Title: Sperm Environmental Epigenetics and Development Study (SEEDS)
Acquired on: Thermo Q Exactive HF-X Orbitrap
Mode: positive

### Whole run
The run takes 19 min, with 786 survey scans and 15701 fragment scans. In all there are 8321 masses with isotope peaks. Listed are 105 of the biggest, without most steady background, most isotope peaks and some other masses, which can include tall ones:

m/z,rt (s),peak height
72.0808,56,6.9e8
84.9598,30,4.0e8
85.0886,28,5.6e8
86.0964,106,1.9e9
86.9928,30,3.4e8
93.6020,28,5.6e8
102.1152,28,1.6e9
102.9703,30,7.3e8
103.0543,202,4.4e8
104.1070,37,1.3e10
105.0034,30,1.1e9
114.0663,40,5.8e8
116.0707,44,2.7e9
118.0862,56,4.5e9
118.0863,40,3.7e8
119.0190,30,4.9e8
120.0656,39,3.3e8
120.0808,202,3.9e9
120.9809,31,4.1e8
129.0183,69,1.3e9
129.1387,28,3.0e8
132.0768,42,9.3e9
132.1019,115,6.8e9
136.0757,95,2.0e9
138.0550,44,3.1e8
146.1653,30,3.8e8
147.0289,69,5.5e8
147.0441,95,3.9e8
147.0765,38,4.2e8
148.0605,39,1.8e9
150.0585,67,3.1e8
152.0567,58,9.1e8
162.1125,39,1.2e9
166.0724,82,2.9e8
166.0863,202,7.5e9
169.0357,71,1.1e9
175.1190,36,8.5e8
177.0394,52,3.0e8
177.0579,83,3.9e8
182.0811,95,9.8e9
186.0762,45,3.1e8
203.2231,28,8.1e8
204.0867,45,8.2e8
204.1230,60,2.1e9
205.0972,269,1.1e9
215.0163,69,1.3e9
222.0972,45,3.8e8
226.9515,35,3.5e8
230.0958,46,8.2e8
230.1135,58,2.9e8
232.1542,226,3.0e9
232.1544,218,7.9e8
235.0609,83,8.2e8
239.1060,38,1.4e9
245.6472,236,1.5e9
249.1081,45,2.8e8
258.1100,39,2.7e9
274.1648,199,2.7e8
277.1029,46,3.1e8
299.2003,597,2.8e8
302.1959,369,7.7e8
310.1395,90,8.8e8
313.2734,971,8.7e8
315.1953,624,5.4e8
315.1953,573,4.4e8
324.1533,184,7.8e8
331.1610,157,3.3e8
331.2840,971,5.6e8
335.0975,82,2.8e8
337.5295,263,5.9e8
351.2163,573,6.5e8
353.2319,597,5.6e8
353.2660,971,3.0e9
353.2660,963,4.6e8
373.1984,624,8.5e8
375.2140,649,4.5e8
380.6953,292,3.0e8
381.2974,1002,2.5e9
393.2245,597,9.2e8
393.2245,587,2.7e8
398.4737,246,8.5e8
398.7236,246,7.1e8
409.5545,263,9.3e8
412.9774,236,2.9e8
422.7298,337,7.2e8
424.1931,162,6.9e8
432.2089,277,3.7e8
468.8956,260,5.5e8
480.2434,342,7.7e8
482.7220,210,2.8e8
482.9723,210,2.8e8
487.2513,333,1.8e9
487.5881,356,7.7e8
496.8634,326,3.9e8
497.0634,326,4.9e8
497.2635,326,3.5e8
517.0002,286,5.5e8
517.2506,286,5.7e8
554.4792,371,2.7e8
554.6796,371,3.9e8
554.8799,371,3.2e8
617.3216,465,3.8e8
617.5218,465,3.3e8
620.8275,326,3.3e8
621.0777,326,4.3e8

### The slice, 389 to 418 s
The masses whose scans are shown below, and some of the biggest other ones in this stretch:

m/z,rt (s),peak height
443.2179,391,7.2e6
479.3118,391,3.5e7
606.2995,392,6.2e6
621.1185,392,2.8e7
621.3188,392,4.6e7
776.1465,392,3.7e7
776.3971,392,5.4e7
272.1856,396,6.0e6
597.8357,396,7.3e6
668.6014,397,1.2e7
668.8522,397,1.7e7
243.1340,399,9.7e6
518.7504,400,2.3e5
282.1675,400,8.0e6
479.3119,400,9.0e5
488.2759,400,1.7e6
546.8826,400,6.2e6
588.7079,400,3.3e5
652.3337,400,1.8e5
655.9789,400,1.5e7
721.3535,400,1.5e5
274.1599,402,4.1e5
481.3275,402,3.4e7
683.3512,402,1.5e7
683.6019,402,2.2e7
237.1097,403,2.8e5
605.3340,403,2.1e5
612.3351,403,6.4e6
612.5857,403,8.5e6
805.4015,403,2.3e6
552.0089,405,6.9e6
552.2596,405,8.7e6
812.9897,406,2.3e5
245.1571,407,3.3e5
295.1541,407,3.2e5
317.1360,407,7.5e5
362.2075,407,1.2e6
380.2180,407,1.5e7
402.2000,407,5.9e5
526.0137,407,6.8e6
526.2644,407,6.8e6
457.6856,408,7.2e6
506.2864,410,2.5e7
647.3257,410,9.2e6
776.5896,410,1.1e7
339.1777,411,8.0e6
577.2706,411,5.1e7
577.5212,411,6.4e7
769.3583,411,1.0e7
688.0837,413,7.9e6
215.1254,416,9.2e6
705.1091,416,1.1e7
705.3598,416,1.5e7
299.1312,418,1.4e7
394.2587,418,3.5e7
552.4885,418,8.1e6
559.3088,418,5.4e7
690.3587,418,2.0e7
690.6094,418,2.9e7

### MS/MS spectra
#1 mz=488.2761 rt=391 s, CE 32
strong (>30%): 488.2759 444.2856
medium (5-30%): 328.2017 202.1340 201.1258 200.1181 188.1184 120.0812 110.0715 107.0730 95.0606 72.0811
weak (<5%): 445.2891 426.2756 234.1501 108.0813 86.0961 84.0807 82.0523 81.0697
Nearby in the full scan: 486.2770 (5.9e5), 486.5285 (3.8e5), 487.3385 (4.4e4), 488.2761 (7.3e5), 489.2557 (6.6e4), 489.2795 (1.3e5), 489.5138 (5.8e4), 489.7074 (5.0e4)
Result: Best ion formula, uncertain: C26H38N3O6+. Another ion of the same compound would help confirm this. (p = 0.79).
Annotated peaks: 72.0811 C4H10N+; 84.0807 C5H10N+; 86.0961 C5H12N+; 95.0606 C5H7N2+; 108.0813 C7H10N+; 110.0715 C5H8N3+; 120.0812 C8H10N+; 188.1184 C11H14N3+; 200.1181 C12H14N3+; 201.1258 C12H15N3+•; 202.1340 C12H16N3+; 328.2017 C19H26N3O2+; 444.2856 C25H38N3O4+ (CO2 lost); 488.2759 C26H38N3O6+ precursor

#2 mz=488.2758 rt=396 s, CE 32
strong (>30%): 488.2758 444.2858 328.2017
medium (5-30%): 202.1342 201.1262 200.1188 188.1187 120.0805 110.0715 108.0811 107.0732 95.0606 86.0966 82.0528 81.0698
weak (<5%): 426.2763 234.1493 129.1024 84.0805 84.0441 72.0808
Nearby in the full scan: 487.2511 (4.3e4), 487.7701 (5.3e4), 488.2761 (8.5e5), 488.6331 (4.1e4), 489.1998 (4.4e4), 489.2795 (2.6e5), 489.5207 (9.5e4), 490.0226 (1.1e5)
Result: Best ion formula, uncertain: C26H38N3O6+. Another ion of the same compound would help confirm this. (p = 0.78).
Annotated peaks: 81.0698 C6H9+; 86.0966 C5H12N+; 95.0606 C5H7N2+; 108.0811 C7H10N+; 110.0715 C5H8N3+; 120.0805 C8H10N+; 129.1024 C6H13N2O+; 188.1187 C11H14N3+; 200.1188 C12H14N3+; 201.1262 C12H15N3+•; 202.1342 C12H16N3+; 328.2017 C19H26N3O2+; 444.2858 C25H38N3O4+ (CO2 lost); 488.2758 C26H38N3O6+ precursor

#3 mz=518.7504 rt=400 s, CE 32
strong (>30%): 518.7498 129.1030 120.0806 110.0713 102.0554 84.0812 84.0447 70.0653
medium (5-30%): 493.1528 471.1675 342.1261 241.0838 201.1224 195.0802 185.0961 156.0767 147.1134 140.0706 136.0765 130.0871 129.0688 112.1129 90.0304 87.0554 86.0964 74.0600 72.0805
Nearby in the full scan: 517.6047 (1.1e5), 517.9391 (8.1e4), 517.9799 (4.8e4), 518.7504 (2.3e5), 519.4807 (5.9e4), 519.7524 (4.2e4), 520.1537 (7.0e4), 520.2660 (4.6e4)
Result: Small ions: 156.0767 C6H10N3O2+, 147.1134 C6H15N2O2+, 140.0706 C7H10NO2+, 129.1030 C6H13N2O+, 120.0806 C8H10N+, 110.0713 C5H8N3+, 102.0554 C4H8NO2+, 87.0554 C3H7N2O+, 86.0964 C5H12N+, 84.0812 C5H10N+, 84.0447 C4H6NO+, 74.0600 C3H8NO+, 72.0805 C4H10N+, 70.0653 C4H8N+. Possible markers: 120.0806 (phenylalanine immonium), 110.0713 (histidine immonium), 86.0964 (leucine or isoleucine immonium).

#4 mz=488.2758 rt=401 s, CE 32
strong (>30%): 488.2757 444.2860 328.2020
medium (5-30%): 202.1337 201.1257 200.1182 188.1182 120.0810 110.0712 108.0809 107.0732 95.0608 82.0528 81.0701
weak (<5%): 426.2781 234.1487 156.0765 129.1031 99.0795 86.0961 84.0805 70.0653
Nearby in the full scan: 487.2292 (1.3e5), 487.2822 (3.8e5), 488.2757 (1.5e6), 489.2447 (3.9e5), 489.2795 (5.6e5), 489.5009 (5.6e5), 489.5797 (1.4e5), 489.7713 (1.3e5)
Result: Composition C26H38N3O6+; not identified further. Another ion of the same compound would help confirm this. (p = 0.94).
Annotated peaks: 70.0653 C4H8N+; 81.0701 C6H9+; 84.0805 C5H10N+; 86.0961 C5H12N+; 95.0608 C5H7N2+; 107.0732 C7H9N+•; 108.0809 C7H10N+; 110.0712 C5H8N3+; 120.0810 C8H10N+; 188.1182 C11H14N3+; 200.1182 C12H14N3+; 201.1257 C12H15N3+•; 202.1337 C12H16N3+; 328.2020 C19H26N3O2+; 444.2860 C25H38N3O4+ (CO2 lost); 488.2757 C26H38N3O6+ precursor

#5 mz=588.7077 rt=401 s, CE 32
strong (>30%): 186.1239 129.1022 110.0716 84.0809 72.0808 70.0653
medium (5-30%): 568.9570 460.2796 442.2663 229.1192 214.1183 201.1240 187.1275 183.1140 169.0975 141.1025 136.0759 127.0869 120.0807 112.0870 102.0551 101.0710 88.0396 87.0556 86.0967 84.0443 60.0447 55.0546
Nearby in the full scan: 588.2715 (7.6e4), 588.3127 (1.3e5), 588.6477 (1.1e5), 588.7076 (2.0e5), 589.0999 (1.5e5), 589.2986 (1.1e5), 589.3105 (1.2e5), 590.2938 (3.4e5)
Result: Small ions: 169.0975 C8H13N2O2+, 141.1025 C7H13N2O+, 136.0759 C8H10NO+, 129.1022 C6H13N2O+, 127.0869 C6H11N2O+, 120.0807 C8H10N+, 112.0870 C5H10N3+, 110.0716 C5H8N3+, 102.0551 C4H8NO2+, 101.0710 C4H9N2O+, 88.0396 C3H6NO2+, 87.0556 C3H7N2O+, 86.0967 C5H12N+, 84.0809 C5H10N+, 84.0443 C4H6NO+, 72.0808 C4H10N+, 70.0653 C4H8N+, 60.0447 C2H6NO+, 55.0546 C4H7+. Possible markers: 110.0716 (histidine immonium), 86.0967 (leucine or isoleucine immonium), 84.0809 (lysine or pipecolate immonium). The spectrum may be mixed.

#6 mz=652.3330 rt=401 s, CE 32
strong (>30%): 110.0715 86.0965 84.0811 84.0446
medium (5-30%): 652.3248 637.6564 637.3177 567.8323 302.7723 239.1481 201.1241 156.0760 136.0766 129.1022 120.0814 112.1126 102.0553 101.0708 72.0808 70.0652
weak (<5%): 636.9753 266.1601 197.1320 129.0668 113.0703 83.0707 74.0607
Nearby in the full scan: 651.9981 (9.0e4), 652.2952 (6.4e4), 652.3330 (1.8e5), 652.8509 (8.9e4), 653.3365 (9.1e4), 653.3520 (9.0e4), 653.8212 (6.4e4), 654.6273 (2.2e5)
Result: Small ions: 129.1022 C6H13N2O+, 120.0814 C8H10N+, 112.1126 C7H14N+, 110.0715 C5H8N3+, 102.0553 C4H8NO2+, 101.0708 C4H9N2O+, 86.0965 C5H12N+, 84.0811 C5H10N+, 84.0446 C4H6NO+, 72.0808 C4H10N+, 70.0652 C4H8N+. Possible markers: 110.0715 (histidine immonium), 86.0965 (leucine or isoleucine immonium), 84.0811 (lysine or pipecolate immonium). The spectrum may be mixed.

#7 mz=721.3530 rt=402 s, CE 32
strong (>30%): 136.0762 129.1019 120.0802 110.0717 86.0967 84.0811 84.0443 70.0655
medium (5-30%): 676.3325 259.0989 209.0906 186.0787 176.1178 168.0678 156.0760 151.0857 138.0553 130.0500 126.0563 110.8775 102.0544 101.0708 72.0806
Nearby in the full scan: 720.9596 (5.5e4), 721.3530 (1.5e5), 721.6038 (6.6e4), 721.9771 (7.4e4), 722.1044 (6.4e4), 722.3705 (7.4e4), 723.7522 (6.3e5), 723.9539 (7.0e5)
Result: Small ions: 138.0553 C7H8NO2+, 136.0762 C8H10NO+, 130.0500 C5H8NO3+, 110.0717 C5H8N3+, 102.0544 C4H8NO2+, 101.0708 C4H9N2O+, 86.0967 C5H12N+, 84.0811 C5H10N+, 84.0443 C4H6NO+, 72.0806 C4H10N+, 70.0655 C4H8N+. Possible markers: 136.0762 (tyrosine immonium), 110.0717 (histidine immonium), 86.0967 (leucine or isoleucine immonium). The spectrum may be mixed.

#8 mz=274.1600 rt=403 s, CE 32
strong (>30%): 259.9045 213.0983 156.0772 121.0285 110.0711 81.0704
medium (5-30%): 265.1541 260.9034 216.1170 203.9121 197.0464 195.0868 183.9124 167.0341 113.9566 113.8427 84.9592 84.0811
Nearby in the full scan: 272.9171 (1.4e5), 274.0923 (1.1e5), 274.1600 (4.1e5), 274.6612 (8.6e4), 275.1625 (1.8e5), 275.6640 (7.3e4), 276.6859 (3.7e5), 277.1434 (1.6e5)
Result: Small ions: 156.0772 C6H10N3O2+, 110.0711 C5H8N3+, 84.0811 C5H10N+, 81.0704 C6H9+. Possible markers: 110.0711 (histidine immonium), 84.0811 (lysine or pipecolate immonium).

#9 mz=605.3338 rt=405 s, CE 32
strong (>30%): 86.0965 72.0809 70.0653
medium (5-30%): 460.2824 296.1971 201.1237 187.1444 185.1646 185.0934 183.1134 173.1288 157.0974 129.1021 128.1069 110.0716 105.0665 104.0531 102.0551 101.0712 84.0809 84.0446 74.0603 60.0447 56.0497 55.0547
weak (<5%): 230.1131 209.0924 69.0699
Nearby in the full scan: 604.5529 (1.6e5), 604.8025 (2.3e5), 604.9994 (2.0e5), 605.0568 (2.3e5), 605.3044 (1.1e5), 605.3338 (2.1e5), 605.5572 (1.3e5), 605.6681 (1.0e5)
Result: Small ions: 173.1288 C8H17N2O2+, 157.0974 C7H13N2O2+, 129.1021 C6H13N2O+, 128.1069 C7H14NO+, 110.0716 C5H8N3+, 105.0665 C3H9N2O2+, 102.0551 C4H8NO2+, 101.0712 C4H9N2O+, 86.0965 C5H12N+, 84.0809 C5H10N+, 84.0446 C4H6NO+, 74.0603 C3H8NO+, 72.0809 C4H10N+, 70.0653 C4H8N+, 60.0447 C2H6NO+, 56.0497 C3H6N+, 55.0547 C4H7+. Possible markers: 110.0716 (histidine immonium), 86.0965 (leucine or isoleucine immonium), 84.0809 (lysine or pipecolate immonium). Formula candidates: C34H45N4O6+, score 0.14. The spectrum may be mixed.

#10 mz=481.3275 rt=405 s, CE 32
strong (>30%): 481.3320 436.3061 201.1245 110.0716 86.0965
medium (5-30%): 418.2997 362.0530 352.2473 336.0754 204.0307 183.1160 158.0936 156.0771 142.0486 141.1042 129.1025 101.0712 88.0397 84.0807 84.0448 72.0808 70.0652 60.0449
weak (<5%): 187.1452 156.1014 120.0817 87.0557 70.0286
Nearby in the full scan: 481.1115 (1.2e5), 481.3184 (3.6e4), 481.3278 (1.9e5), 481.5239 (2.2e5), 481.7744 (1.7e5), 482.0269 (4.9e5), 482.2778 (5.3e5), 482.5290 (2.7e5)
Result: Losses from the precursor: CH3NO to 436.3061. Small ions: 156.0771 C6H10N3O2+, 129.1025 C6H13N2O+, 110.0716 C5H8N3+, 101.0712 C4H9N2O+, 88.0397 C3H6NO2+, 87.0557 C3H7N2O+, 86.0965 C5H12N+, 84.0807 C5H10N+, 84.0448 C4H6NO+, 72.0808 C4H10N+, 70.0652 C4H8N+, 70.0286 C3H4NO+, 60.0449 C2H6NO+. Possible markers: 110.0716 (histidine immonium), 86.0965 (leucine or isoleucine immonium), 84.0807 (lysine or pipecolate immonium). The spectrum may be mixed.

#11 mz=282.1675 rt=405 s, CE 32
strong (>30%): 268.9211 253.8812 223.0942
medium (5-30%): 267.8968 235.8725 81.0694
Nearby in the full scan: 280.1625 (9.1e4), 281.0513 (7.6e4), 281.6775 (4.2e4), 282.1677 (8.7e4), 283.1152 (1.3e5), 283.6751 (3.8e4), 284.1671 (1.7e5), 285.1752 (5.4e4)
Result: Best ion formula, uncertain: C13H25NNaO4+. A better scan would help confirm this.

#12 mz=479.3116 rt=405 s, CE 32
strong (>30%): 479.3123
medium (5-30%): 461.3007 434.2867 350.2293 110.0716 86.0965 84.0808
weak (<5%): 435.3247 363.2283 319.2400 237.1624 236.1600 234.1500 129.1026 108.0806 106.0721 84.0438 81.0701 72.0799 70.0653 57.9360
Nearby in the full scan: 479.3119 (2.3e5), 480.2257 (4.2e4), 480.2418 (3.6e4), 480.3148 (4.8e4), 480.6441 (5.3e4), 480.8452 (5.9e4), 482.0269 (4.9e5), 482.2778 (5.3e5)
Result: Composition C26H43N2O6+; not identified further. A better scan would help confirm this. (p = 0.95).
Annotated peaks: 70.0653 C4H8N+; 72.0799 C4H10N+; 81.0701 C6H9+; 84.0438 C4H6NO+; 84.0808 C5H10N+; 86.0965 C5H12N+; 108.0806 C7H10N+; 129.1026 C6H13N2O+; 234.1500 C14H20NO2+; 363.2283 C20H31N2O4+; 461.3007 C26H41N2O5+ (H2O lost); 479.3123 C26H43N2O6+ precursor

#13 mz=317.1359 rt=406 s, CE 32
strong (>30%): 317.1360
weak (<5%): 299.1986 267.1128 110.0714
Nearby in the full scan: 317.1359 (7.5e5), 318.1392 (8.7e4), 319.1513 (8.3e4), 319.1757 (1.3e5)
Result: Composition C16H22NaO5+; not identified further. Another ion of the same compound would help confirm this.

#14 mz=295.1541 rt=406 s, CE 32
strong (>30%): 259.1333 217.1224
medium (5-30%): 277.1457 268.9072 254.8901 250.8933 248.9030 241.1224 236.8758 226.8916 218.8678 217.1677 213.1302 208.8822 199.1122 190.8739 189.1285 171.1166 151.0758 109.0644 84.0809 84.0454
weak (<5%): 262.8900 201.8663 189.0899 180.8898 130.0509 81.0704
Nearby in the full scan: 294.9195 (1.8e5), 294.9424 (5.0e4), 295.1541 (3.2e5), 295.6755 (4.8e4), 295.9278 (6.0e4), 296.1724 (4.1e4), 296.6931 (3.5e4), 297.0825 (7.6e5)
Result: Likely formula C16H22O5 ([M+H]+, ion C16H23O5+). (p = 0.95).
Annotated peaks: 109.0644 C7H9O+; 151.0758 C9H11O2+; 171.1166 C13H15+; 189.1285 C13H17O+; 199.1122 C14H15O+; 217.1224 C14H17O2+ (C2H6O3 lost); 241.1224 C16H17O2+ (3 H2O lost); 259.1333 C16H19O3+ (2 H2O lost)

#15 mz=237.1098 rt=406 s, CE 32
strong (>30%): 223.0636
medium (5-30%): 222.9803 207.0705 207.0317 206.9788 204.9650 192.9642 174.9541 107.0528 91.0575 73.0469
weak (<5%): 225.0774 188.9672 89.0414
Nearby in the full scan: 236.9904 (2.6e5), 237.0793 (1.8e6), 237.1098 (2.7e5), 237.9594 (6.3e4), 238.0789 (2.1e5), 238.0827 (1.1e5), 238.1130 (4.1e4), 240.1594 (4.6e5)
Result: Reads as siloxane background ion. (p = 0.95) The spectrum may be mixed.

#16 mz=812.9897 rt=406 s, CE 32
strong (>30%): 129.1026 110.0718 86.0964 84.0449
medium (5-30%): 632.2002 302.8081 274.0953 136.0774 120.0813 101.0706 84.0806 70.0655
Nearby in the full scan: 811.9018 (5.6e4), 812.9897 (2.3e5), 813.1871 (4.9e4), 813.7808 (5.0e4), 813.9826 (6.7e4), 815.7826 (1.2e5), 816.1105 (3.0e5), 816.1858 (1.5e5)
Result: Small ions: 129.1026 C6H13N2O+, 120.0813 C8H10N+, 101.0706 C4H9N2O+, 86.0964 C5H12N+, 84.0806 C5H10N+, 84.0449 C4H6NO+, 70.0655 C4H8N+. Possible markers: 120.0813 (phenylalanine immonium), 86.0964 (leucine or isoleucine immonium), 84.0806 (lysine or pipecolate immonium).

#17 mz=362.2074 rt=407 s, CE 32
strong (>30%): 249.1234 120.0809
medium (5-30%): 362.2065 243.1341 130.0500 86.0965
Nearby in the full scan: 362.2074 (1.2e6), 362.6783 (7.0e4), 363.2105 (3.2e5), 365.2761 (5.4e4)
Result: Best ion formula, uncertain: C19H28N3O4+. (p = 0.66).
Annotated peaks: 86.0965 C5H12N+; 120.0809 C8H10N+; 130.0500 C5H8NO3+; 243.1341 C11H19N2O4+; 249.1234 C13H17N2O3+; 362.2065 C19H28N3O4+ precursor

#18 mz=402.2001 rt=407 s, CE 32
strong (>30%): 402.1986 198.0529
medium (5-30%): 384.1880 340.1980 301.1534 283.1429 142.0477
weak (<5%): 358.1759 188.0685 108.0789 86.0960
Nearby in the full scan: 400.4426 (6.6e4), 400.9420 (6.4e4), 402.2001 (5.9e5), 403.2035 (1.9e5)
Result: Likely formula C19H29N3O5 ([M+Na]+, ion C19H29N3NaO5+). (p = 0.99). Likely class: Polypeptides.
Possible structures for C19H29N3O5 [M+Na]+ (probability): 0.07 Leu-Phe-Thr, CC(C)CC(N)C(=O)NC(Cc1ccccc1)C(=O)NC(C(=O)O)C(C)O; 0.04 Ile-Phe-Thr, CCC(C)C(N)C(=O)NC(Cc1ccccc1)C(=O)NC(C(=O)O)C(C)O; 0.89 not listed
Annotated peaks: 86.0960 C5H12N+; 108.0789 C5H11NNa+; 142.0477 C4H9NNaO3+; 188.0685 C9H11NNaO2+; 198.0529 C10H9NNaO2+; 283.1429 C15H20N2NaO2+; 301.1534 C15H22N2NaO3+; 402.1986 C19H29N3NaO5+ precursor

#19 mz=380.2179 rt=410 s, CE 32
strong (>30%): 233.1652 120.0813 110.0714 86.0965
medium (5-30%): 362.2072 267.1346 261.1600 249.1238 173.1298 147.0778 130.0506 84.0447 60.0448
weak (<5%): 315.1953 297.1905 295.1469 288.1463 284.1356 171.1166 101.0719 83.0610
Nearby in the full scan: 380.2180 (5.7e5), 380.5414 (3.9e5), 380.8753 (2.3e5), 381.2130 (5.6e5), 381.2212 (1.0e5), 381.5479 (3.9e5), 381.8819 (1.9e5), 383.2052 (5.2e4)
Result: Appears at about the same time as scan 18, and the two masses fit one molecule, C19H29N3O5, as [M+Na]+ there and [M+H]+ here. The ion is then C19H30N3O5+.
Possible structures for C19H29N3O5 [M+H]+ (probability): 0.23 Leu-Phe-Thr, CC(C)CC(N)C(=O)NC(Cc1ccccc1)C(=O)NC(C(=O)O)C(C)O; 0.77 not listed
Annotated peaks: 60.0448 C2H6NO+; 84.0447 C4H6NO+; 86.0965 C5H12N+; 101.0719 C4H9N2O+; 110.0714 C5H8N3+; 120.0813 C8H10N+; 130.0506 C5H8NO3+; 233.1652 C14H21N2O+; 249.1238 C13H17N2O3+; 261.1600 C15H21N2O2+; 267.1346 C13H19N2O4+; 362.2072 C19H28N3O4+ (H2O lost)

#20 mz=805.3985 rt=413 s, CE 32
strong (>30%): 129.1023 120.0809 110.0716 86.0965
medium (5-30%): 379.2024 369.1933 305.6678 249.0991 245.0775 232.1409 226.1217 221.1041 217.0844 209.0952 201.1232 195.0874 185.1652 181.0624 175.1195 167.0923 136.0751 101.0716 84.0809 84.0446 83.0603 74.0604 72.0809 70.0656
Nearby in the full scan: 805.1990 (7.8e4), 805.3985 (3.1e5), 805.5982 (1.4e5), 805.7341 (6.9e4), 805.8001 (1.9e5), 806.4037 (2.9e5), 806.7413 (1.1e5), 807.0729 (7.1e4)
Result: Small ions: 129.1023 C6H13N2O+, 120.0809 C8H10N+, 110.0716 C5H8N3+, 101.0716 C4H9N2O+, 86.0965 C5H12N+, 84.0809 C5H10N+, 84.0446 C4H6NO+, 83.0603 C4H7N2+, 74.0604 C3H8NO+, 72.0809 C4H10N+, 70.0656 C4H8N+. Possible markers: 120.0809 (phenylalanine immonium), 110.0716 (histidine immonium), 86.0965 (leucine or isoleucine immonium). The spectrum may be mixed.

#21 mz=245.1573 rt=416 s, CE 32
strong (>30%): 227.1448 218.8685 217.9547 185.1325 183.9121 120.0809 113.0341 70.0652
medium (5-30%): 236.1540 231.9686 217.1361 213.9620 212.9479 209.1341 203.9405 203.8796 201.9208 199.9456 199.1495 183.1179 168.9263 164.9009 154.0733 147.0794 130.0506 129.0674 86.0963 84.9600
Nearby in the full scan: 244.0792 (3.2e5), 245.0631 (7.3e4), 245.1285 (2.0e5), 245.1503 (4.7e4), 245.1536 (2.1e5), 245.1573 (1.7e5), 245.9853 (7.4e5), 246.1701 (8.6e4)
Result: Small ions: 86.0963 C5H12N+. Possible markers: 86.0963 (leucine or isoleucine immonium). The spectrum may be mixed.

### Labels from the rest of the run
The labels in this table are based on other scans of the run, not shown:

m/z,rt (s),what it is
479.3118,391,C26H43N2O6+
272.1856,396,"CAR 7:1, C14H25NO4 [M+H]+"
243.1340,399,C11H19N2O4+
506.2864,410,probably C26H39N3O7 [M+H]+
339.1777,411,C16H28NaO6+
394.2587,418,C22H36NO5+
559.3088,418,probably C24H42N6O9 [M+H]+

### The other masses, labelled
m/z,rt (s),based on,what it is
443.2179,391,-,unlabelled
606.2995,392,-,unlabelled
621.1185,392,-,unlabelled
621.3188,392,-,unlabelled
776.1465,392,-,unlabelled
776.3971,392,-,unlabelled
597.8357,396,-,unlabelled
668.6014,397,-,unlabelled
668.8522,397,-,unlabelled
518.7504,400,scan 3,unlabelled
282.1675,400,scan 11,tentatively C13H25NNaO4+
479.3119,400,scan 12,probably C26H43N2O6+
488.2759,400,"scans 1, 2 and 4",tentatively C26H38N3O6+
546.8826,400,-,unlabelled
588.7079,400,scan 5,unlabelled
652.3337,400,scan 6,unlabelled
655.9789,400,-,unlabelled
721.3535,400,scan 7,unlabelled
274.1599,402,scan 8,unlabelled
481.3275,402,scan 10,unlabelled
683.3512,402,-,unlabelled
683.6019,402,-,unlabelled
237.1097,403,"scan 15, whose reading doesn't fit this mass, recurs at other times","unlabelled (perhaps background, or a peak's tail)"
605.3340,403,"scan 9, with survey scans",probably an isotope peak of 605.0002
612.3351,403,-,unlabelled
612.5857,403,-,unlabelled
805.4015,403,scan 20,unlabelled
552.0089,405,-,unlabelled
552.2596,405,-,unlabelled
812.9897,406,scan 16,unlabelled
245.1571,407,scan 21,unlabelled
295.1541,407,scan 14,probably C16H22O5 [M+H]+
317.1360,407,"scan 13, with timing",probably [M+Na]+ of the molecule that gives 295.1541 (C16H22O5)
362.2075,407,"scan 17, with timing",probably [M+H-H2O]+ of the molecule that gives 380.2180 (C19H29N3O5)
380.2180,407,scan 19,probably C19H29N3O5 [M+H]+ (the spectrum may be mixed)
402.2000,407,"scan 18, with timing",probably [M+Na]+ of the molecule that gives 380.2180 (C19H29N3O5)
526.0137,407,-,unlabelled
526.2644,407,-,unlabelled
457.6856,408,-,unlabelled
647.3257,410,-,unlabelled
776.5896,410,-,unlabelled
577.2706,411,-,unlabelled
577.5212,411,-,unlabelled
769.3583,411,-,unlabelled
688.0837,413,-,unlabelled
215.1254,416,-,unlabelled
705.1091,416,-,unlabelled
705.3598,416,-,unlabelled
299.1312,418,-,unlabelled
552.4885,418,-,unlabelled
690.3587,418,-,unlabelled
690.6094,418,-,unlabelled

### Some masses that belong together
- At 407 s, 3 masses probably come from one molecule, C19H29N3O5: 380.2180 [M+H]+, 402.2000 [M+Na]+ and 362.2075 [M+H-H2O]+.
- At 407 s, 2 masses probably come from one molecule, C16H22O5: 295.1541 [M+H]+ and 317.1360 [M+Na]+.